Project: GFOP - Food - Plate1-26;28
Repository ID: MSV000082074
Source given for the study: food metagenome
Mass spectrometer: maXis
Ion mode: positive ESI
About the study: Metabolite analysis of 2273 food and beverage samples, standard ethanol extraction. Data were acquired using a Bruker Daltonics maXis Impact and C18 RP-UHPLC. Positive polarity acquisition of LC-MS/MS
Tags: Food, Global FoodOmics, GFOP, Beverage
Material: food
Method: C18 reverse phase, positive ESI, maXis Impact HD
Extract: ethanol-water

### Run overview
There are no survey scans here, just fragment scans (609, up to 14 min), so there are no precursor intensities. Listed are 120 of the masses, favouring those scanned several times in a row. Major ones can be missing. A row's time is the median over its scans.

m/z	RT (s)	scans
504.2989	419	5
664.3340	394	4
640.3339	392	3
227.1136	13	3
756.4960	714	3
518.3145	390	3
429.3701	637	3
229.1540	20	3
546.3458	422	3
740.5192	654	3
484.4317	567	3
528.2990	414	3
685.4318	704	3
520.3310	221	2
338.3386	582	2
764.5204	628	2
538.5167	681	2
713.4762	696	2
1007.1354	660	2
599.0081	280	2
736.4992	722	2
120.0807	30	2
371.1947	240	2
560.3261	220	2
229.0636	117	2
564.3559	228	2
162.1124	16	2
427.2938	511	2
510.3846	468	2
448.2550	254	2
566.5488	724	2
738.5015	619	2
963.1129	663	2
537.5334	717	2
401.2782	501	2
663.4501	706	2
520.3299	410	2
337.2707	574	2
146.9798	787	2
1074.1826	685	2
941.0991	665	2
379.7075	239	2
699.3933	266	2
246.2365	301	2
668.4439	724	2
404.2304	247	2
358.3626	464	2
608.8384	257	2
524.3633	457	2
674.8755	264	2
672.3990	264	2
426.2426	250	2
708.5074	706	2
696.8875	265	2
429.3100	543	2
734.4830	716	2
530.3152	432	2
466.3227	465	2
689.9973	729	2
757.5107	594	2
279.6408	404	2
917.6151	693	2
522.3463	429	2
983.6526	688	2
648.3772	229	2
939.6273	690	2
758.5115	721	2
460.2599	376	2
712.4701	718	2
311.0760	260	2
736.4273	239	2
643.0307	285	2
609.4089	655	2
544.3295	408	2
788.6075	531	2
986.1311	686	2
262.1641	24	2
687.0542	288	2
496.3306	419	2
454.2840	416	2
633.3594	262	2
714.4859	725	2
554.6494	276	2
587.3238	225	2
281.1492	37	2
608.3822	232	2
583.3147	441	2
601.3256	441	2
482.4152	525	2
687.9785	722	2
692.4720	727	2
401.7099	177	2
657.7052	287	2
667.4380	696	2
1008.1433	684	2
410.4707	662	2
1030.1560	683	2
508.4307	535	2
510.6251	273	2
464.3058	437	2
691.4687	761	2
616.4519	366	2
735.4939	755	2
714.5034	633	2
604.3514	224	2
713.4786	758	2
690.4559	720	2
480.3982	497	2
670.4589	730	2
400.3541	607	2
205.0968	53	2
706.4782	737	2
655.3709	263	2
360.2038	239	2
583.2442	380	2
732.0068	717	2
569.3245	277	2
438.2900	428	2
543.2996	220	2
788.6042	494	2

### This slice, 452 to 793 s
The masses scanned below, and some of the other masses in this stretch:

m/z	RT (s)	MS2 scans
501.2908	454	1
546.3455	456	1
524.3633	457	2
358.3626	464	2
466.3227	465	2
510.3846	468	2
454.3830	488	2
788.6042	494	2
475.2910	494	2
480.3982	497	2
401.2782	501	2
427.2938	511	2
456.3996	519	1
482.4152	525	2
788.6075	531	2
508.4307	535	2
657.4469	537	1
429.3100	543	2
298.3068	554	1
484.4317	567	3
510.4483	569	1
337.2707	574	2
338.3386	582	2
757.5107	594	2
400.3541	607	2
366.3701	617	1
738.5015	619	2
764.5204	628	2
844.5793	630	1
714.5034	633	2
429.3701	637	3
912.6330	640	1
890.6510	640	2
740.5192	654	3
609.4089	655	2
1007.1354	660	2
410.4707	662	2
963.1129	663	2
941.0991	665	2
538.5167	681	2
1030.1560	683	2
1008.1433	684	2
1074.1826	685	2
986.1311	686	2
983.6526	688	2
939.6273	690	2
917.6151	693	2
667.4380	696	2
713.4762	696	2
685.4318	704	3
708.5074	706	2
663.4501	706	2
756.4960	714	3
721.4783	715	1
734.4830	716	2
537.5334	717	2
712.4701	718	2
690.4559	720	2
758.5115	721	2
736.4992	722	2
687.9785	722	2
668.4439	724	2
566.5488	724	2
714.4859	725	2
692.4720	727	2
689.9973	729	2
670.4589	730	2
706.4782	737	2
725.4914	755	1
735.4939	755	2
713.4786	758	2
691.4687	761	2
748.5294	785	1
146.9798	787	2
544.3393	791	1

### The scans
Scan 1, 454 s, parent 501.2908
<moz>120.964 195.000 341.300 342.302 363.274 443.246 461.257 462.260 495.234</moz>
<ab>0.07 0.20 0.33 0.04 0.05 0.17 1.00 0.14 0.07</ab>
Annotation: Tentative composition C24H47NaO7P+. Another ion of the same compound would help confirm this. Much of the strong signal is not assigned to this ion.

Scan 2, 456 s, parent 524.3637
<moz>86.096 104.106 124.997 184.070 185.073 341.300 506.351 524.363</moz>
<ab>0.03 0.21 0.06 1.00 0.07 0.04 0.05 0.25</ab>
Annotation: Ion formula C26H55NO7P+; adduct and structure open. A better scan would help confirm this.

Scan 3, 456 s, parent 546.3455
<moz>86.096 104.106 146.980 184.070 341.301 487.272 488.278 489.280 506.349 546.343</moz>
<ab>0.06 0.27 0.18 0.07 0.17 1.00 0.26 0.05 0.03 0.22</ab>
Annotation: A weak lead: LPC 18:0, C26H54NO7P, [M+Na]+.

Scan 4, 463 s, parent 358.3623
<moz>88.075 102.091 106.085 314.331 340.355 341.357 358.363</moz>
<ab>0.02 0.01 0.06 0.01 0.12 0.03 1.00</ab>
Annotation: By mass alone: 106.085 C4H12NO2+, 88.075 C4H10NO+. No confident formula. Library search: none.

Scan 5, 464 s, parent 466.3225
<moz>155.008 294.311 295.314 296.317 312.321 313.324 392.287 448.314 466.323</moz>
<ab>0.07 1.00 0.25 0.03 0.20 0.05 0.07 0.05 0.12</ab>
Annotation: Tentative composition C23H49NO6P+. A better scan would help confirm this.

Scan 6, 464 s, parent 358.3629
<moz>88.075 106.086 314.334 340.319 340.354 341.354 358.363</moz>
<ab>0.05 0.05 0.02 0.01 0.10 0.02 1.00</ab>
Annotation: Losses from the precursor: H2O to 340.354. By mass alone: 106.086 C4H12NO2+, 88.075 C4H10NO+. No confident formula. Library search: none.

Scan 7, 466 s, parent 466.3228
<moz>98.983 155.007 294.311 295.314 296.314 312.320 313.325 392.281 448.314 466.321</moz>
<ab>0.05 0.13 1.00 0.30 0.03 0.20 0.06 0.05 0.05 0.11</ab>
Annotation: Tentative composition C23H49NO6P+. A better scan would help confirm this.

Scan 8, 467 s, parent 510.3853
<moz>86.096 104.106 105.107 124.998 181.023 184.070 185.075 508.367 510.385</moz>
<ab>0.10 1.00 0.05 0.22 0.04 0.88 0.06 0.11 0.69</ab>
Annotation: By mass alone: 104.106 C5H14NO+, 86.096 C5H12N+. No confident formula. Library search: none.

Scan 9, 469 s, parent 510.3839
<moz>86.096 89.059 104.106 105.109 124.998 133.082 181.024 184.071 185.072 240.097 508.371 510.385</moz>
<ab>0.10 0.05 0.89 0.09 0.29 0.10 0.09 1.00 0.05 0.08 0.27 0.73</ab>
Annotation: By mass alone: 104.106 C5H14NO+, 89.059 C4H9O2+, 86.096 C5H12N+. No confident formula. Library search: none.

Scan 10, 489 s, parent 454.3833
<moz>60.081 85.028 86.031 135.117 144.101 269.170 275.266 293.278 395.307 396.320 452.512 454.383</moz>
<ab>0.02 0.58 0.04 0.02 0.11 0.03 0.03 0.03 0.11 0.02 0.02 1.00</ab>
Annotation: A weak lead: CAR 20:1, C27H52NO4, [M]+.
Assigned peaks: m/z 85.028 C4H5O2+ | m/z 144.101 C7H14NO2+ | m/z 454.383 precursor

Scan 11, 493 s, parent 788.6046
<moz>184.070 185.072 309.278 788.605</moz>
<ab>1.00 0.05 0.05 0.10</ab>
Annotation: Tentative composition C44H85NO8P+. What was isolated is the M+2 isotope of that ion.

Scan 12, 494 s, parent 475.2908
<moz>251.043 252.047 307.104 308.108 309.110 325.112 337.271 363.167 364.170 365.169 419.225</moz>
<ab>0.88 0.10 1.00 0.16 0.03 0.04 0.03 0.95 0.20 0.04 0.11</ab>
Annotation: Tentative composition C28H44O4P+. A better scan would help confirm this. Much of the strong signal is not assigned to this ion.

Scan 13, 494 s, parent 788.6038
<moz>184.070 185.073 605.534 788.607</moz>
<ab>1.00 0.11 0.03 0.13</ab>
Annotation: Tentative composition C44H85NO8P+. What was isolated is the M+2 isotope of that ion.

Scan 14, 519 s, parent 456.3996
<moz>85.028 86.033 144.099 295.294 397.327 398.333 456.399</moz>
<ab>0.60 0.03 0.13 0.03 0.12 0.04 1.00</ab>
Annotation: Tentative composition C27H54NO4+. A better scan would help confirm this.
Assigned peaks: m/z 85.028 C4H5O2+ | m/z 397.327 C24H45O4+ (loss of C3H9N) | m/z 456.399 precursor

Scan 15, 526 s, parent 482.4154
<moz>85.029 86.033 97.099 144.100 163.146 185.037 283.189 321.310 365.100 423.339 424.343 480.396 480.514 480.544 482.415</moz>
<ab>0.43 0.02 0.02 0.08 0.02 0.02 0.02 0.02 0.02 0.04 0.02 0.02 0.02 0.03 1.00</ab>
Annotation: A weak lead: CAR 22:1, C29H56NO4, [M]+. A better scan would help confirm this.
Assigned peaks: m/z 85.029 C4H5O2+ | m/z 163.146 C12H19+ | m/z 482.415 precursor

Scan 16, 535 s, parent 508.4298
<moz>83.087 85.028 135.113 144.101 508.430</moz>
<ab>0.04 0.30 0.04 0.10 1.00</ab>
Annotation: Tentative composition C31H58NO4+. A better scan would help confirm this.
Assigned peaks: m/z 85.028 C4H5O2+ | m/z 144.101 C7H14NO2+ | m/z 508.430 precursor

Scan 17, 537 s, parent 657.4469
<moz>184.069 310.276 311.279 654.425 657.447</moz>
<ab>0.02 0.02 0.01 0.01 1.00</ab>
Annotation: Tentative composition C34H66NaO10+. Another ion of the same compound would help confirm this.

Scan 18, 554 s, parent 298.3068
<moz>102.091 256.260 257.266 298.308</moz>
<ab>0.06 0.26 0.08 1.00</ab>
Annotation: C19H40NO+; most likely C19H39NO as [M+H]+. No structure assigned.
Assigned peaks: m/z 102.091 C5H12NO+ | m/z 256.260 C16H34NO+ (loss of C3H6) | m/z 298.308 precursor
Ranked candidates for C19H39NO [M+H]+: Hexadecanoic acid propylamide, CCCCCCCCCCCCCCCC(=O)NCCC: 0.15 | Palmitoylisopropylamide, CCCCCCCCCCCCCCCC(=O)NC(C)C: 0.09 | other: 0.76

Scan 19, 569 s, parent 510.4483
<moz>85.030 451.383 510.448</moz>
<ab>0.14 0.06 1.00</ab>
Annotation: Tentative composition C31H60NO4+. A better scan would help confirm this.
Assigned peaks: m/z 85.030 C4H5O2+ | m/z 510.448 precursor

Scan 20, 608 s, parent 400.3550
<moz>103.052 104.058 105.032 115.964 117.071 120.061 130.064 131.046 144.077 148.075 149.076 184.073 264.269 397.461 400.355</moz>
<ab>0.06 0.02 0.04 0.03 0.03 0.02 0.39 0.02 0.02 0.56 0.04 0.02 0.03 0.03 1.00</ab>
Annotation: Formula candidates: C27H46NO+ 0.84. If right, neutral C27H45NO, [M+H]+. If C27H46NO+: fragments: 264.269 C18H34N+, 148.075 C9H10NO+, 130.064 C9H8N+, 117.071 C9H9+, 105.032 C7H5O+, 103.052 C8H7+. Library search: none.

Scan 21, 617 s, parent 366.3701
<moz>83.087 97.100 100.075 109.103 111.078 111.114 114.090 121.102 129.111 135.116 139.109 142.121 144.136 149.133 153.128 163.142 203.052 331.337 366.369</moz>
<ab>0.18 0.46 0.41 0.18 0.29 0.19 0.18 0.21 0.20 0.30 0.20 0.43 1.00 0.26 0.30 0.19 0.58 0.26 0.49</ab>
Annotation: Tentative composition C24H48NO+.
Assigned peaks: m/z 83.087 C6H11+ | m/z 97.100 C7H13+ | m/z 100.075 C5H10NO+ | m/z 114.090 C6H12NO+ | m/z 121.102 C9H13+ | m/z 135.116 C10H15+ | m/z 142.121 C8H16NO+ | m/z 149.133 C11H17+ | m/z 153.128 C10H17O+ | m/z 331.337 C24H43+ (loss of H2O + NH3) | m/z 366.369 precursor

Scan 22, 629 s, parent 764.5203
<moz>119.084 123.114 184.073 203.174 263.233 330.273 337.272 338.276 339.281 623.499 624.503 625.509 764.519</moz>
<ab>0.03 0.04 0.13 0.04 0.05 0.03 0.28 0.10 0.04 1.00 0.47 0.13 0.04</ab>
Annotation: Ion formula C43H75NO8P+; adduct and structure open.

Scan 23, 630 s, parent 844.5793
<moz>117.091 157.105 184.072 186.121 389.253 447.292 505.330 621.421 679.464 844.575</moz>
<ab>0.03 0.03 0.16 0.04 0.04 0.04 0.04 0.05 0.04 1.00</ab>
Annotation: Ion formula C47H84NNaO8P+; adduct and structure open. Likely class: Glycerophospholipids. Another ion of the same compound would help confirm this.
Assigned peaks: m/z 117.091 C6H13O2+ | m/z 844.575 precursor

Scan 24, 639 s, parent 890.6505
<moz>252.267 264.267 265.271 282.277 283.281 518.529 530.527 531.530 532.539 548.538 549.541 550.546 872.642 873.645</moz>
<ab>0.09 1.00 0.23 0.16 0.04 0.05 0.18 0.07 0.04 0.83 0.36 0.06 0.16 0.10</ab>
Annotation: C48H92NO13+; most likely C48H91NO13 as [M+H]+. No structure assigned.
Assigned peaks: m/z 252.267 C17H34N+ | m/z 264.267 C18H34N+ | m/z 282.277 C18H36NO+ | m/z 518.529 C35H68NO+ | m/z 530.527 C36H68NO+ | m/z 548.538 C36H70NO2+ | m/z 872.642 C48H90NO12+ (loss of H2O)

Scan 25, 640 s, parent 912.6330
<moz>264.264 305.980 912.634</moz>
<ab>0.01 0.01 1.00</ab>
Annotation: Comes out with scan 24, and together they fit one molecule, C48H91NO13, as [M+H]+ there and [M+Na]+ here. [M+Na]+ of Hex2Cer 36:1;O2, C48H91NO13. Another ion of the same compound would help confirm this.
Assigned peaks: m/z 264.264 C16H35NNa+ | m/z 912.634 precursor

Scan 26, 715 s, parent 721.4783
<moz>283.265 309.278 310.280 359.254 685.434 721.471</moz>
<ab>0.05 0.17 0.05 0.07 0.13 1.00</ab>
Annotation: C39H71NaO8P+; most likely C39H71O8P as [M+Na]+. No structure assigned. A better scan would help confirm this.
Assigned peaks: m/z 283.265 C18H35O2+ | m/z 721.471 precursor

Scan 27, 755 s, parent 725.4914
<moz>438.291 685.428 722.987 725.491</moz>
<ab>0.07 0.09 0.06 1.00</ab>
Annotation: Tentative composition C41H72O8P+. What was isolated is the M+2 isotope of that ion.

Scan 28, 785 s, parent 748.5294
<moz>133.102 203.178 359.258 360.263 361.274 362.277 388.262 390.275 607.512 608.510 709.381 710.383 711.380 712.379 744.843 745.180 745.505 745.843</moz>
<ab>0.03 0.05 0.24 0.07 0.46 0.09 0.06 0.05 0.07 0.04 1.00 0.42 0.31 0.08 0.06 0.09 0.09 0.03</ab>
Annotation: Ion formula C43H75NO7P+; adduct and structure open. Much of the strong signal is not assigned to this ion.

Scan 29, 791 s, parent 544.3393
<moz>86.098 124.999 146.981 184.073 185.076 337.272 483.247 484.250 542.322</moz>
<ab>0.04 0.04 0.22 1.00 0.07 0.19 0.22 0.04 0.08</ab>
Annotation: Likely the lipid LPC 20:4 (C28H50NO7P, [M+H]+).
Assigned peaks: m/z 184.073 C5H15NO4P+ | m/z 337.272 C21H37O3+

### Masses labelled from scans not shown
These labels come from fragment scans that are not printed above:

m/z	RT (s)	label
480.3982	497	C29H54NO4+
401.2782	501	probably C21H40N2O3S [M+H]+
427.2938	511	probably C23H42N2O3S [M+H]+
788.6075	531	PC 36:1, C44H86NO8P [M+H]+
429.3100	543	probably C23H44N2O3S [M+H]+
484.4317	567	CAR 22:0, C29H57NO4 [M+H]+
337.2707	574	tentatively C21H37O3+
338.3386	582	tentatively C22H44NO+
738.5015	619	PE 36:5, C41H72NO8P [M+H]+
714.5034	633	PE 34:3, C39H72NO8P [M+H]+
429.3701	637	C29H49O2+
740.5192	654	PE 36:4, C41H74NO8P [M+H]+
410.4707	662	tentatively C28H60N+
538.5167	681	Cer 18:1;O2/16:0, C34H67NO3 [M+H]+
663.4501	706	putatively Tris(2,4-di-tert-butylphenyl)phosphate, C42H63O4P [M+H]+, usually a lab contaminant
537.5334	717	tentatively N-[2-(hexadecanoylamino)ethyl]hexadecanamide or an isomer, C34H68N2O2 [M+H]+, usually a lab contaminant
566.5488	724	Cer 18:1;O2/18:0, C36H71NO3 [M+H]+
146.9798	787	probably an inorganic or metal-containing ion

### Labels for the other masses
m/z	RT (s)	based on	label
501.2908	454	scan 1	tentatively C24H47NaO7P+ (the spectrum may be mixed)
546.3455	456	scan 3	tentatively LPC 18:0, C26H54NO7P [M+Na]+
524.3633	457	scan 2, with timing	probably [M+H]+ of the molecule that gives 546.3455 (tentatively LPC 18:0)
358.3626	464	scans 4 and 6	no label
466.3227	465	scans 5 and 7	tentatively C23H49NO6P+
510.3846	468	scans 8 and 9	no label
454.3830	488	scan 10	tentatively CAR 20:1, C27H52NO4 [M]+
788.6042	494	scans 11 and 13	perhaps an isotope peak of C44H85NO8P+
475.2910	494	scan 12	tentatively C28H44O4P+ (the spectrum may be mixed)
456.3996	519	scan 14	tentatively C27H54NO4+
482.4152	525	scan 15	tentatively CAR 22:1, C29H56NO4 [M]+
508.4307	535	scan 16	tentatively C31H58NO4+
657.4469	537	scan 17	tentatively C34H66NaO10+
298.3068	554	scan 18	probably C19H39NO [M+H]+
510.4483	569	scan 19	tentatively C31H60NO4+
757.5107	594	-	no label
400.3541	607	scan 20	no label
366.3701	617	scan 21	tentatively C24H48NO+
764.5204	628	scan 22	probably C43H75NO8P+
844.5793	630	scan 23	probably C47H84NNaO8P+
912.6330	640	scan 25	likely Hex2Cer 36:1;O2, C48H91NO13 [M+Na]+
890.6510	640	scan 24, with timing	probably [M+H]+ of the molecule that gives 912.6330 (likely Hex2Cer 36:1;O2)
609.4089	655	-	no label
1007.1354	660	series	likely an ethoxylated polymer, in a series 44.026 Da apart in neutral mass
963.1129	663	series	likely an ethoxylated polymer, in a series 44.026 Da apart in neutral mass
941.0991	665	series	likely an ethoxylated polymer, in a series 44.026 Da apart in neutral mass
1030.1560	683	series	likely an ethoxylated polymer, in a series 44.026 Da apart in neutral mass
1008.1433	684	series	likely an ethoxylated polymer, in a series 44.026 Da apart in neutral mass
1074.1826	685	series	likely an ethoxylated polymer, in a series 44.026 Da apart in neutral mass
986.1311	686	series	likely an ethoxylated polymer, in a series 44.026 Da apart in neutral mass
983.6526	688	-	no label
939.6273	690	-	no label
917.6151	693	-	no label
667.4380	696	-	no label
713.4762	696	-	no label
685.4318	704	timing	probably [M+Na]+ of the molecule that gives 663.4501 (putatively Tris(2,4-di-tert-butylphenyl)phosphate), usually a lab contaminant
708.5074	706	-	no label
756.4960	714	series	likely an ethoxylated polymer, in a series 44.026 Da apart in neutral mass
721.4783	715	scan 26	probably C39H71O8P [M+Na]+
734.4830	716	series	likely an ethoxylated polymer, in a series 44.026 Da apart in neutral mass
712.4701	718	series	likely an ethoxylated polymer, in a series 44.026 Da apart in neutral mass
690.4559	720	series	likely an ethoxylated polymer, in a series 44.026 Da apart in neutral mass
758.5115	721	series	likely an ethoxylated polymer, in a series 44.026 Da apart in neutral mass
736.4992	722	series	likely an ethoxylated polymer, in a series 44.026 Da apart in neutral mass
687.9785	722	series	likely an ethoxylated polymer, in a series 44.026 Da apart in neutral mass
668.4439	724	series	likely an ethoxylated polymer, in a series 44.026 Da apart in neutral mass
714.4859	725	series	likely an ethoxylated polymer, in a series 44.026 Da apart in neutral mass
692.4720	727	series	likely an ethoxylated polymer, in a series 44.026 Da apart in neutral mass
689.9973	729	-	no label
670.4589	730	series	likely an ethoxylated polymer, in a series 44.026 Da apart in neutral mass
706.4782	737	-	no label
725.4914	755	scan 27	perhaps an isotope peak of C41H72O8P+
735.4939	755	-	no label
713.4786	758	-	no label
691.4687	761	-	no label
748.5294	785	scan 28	probably C43H75NO7P+ (the spectrum may be mixed)
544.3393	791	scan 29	likely LPC 20:4, C28H50NO7P [M+H]+

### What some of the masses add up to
- At 456 s, 2 masses probably come from one molecule, tentatively LPC 18:0 (C26H54NO7P): 546.3455 [M+Na]+ and 524.3633 [M+H]+.
- At 640 s, 2 masses probably come from one molecule, likely Hex2Cer 36:1;O2 (C48H91NO13): 912.6330 [M+Na]+ and 890.6510 [M+H]+.
- At 706 s, 2 masses probably come from one molecule, putatively Tris(2,4-di-tert-butylphenyl)phosphate (C42H63O4P), usually a lab contaminant: 663.4501 [M+H]+ and 685.4318 [M+Na]+.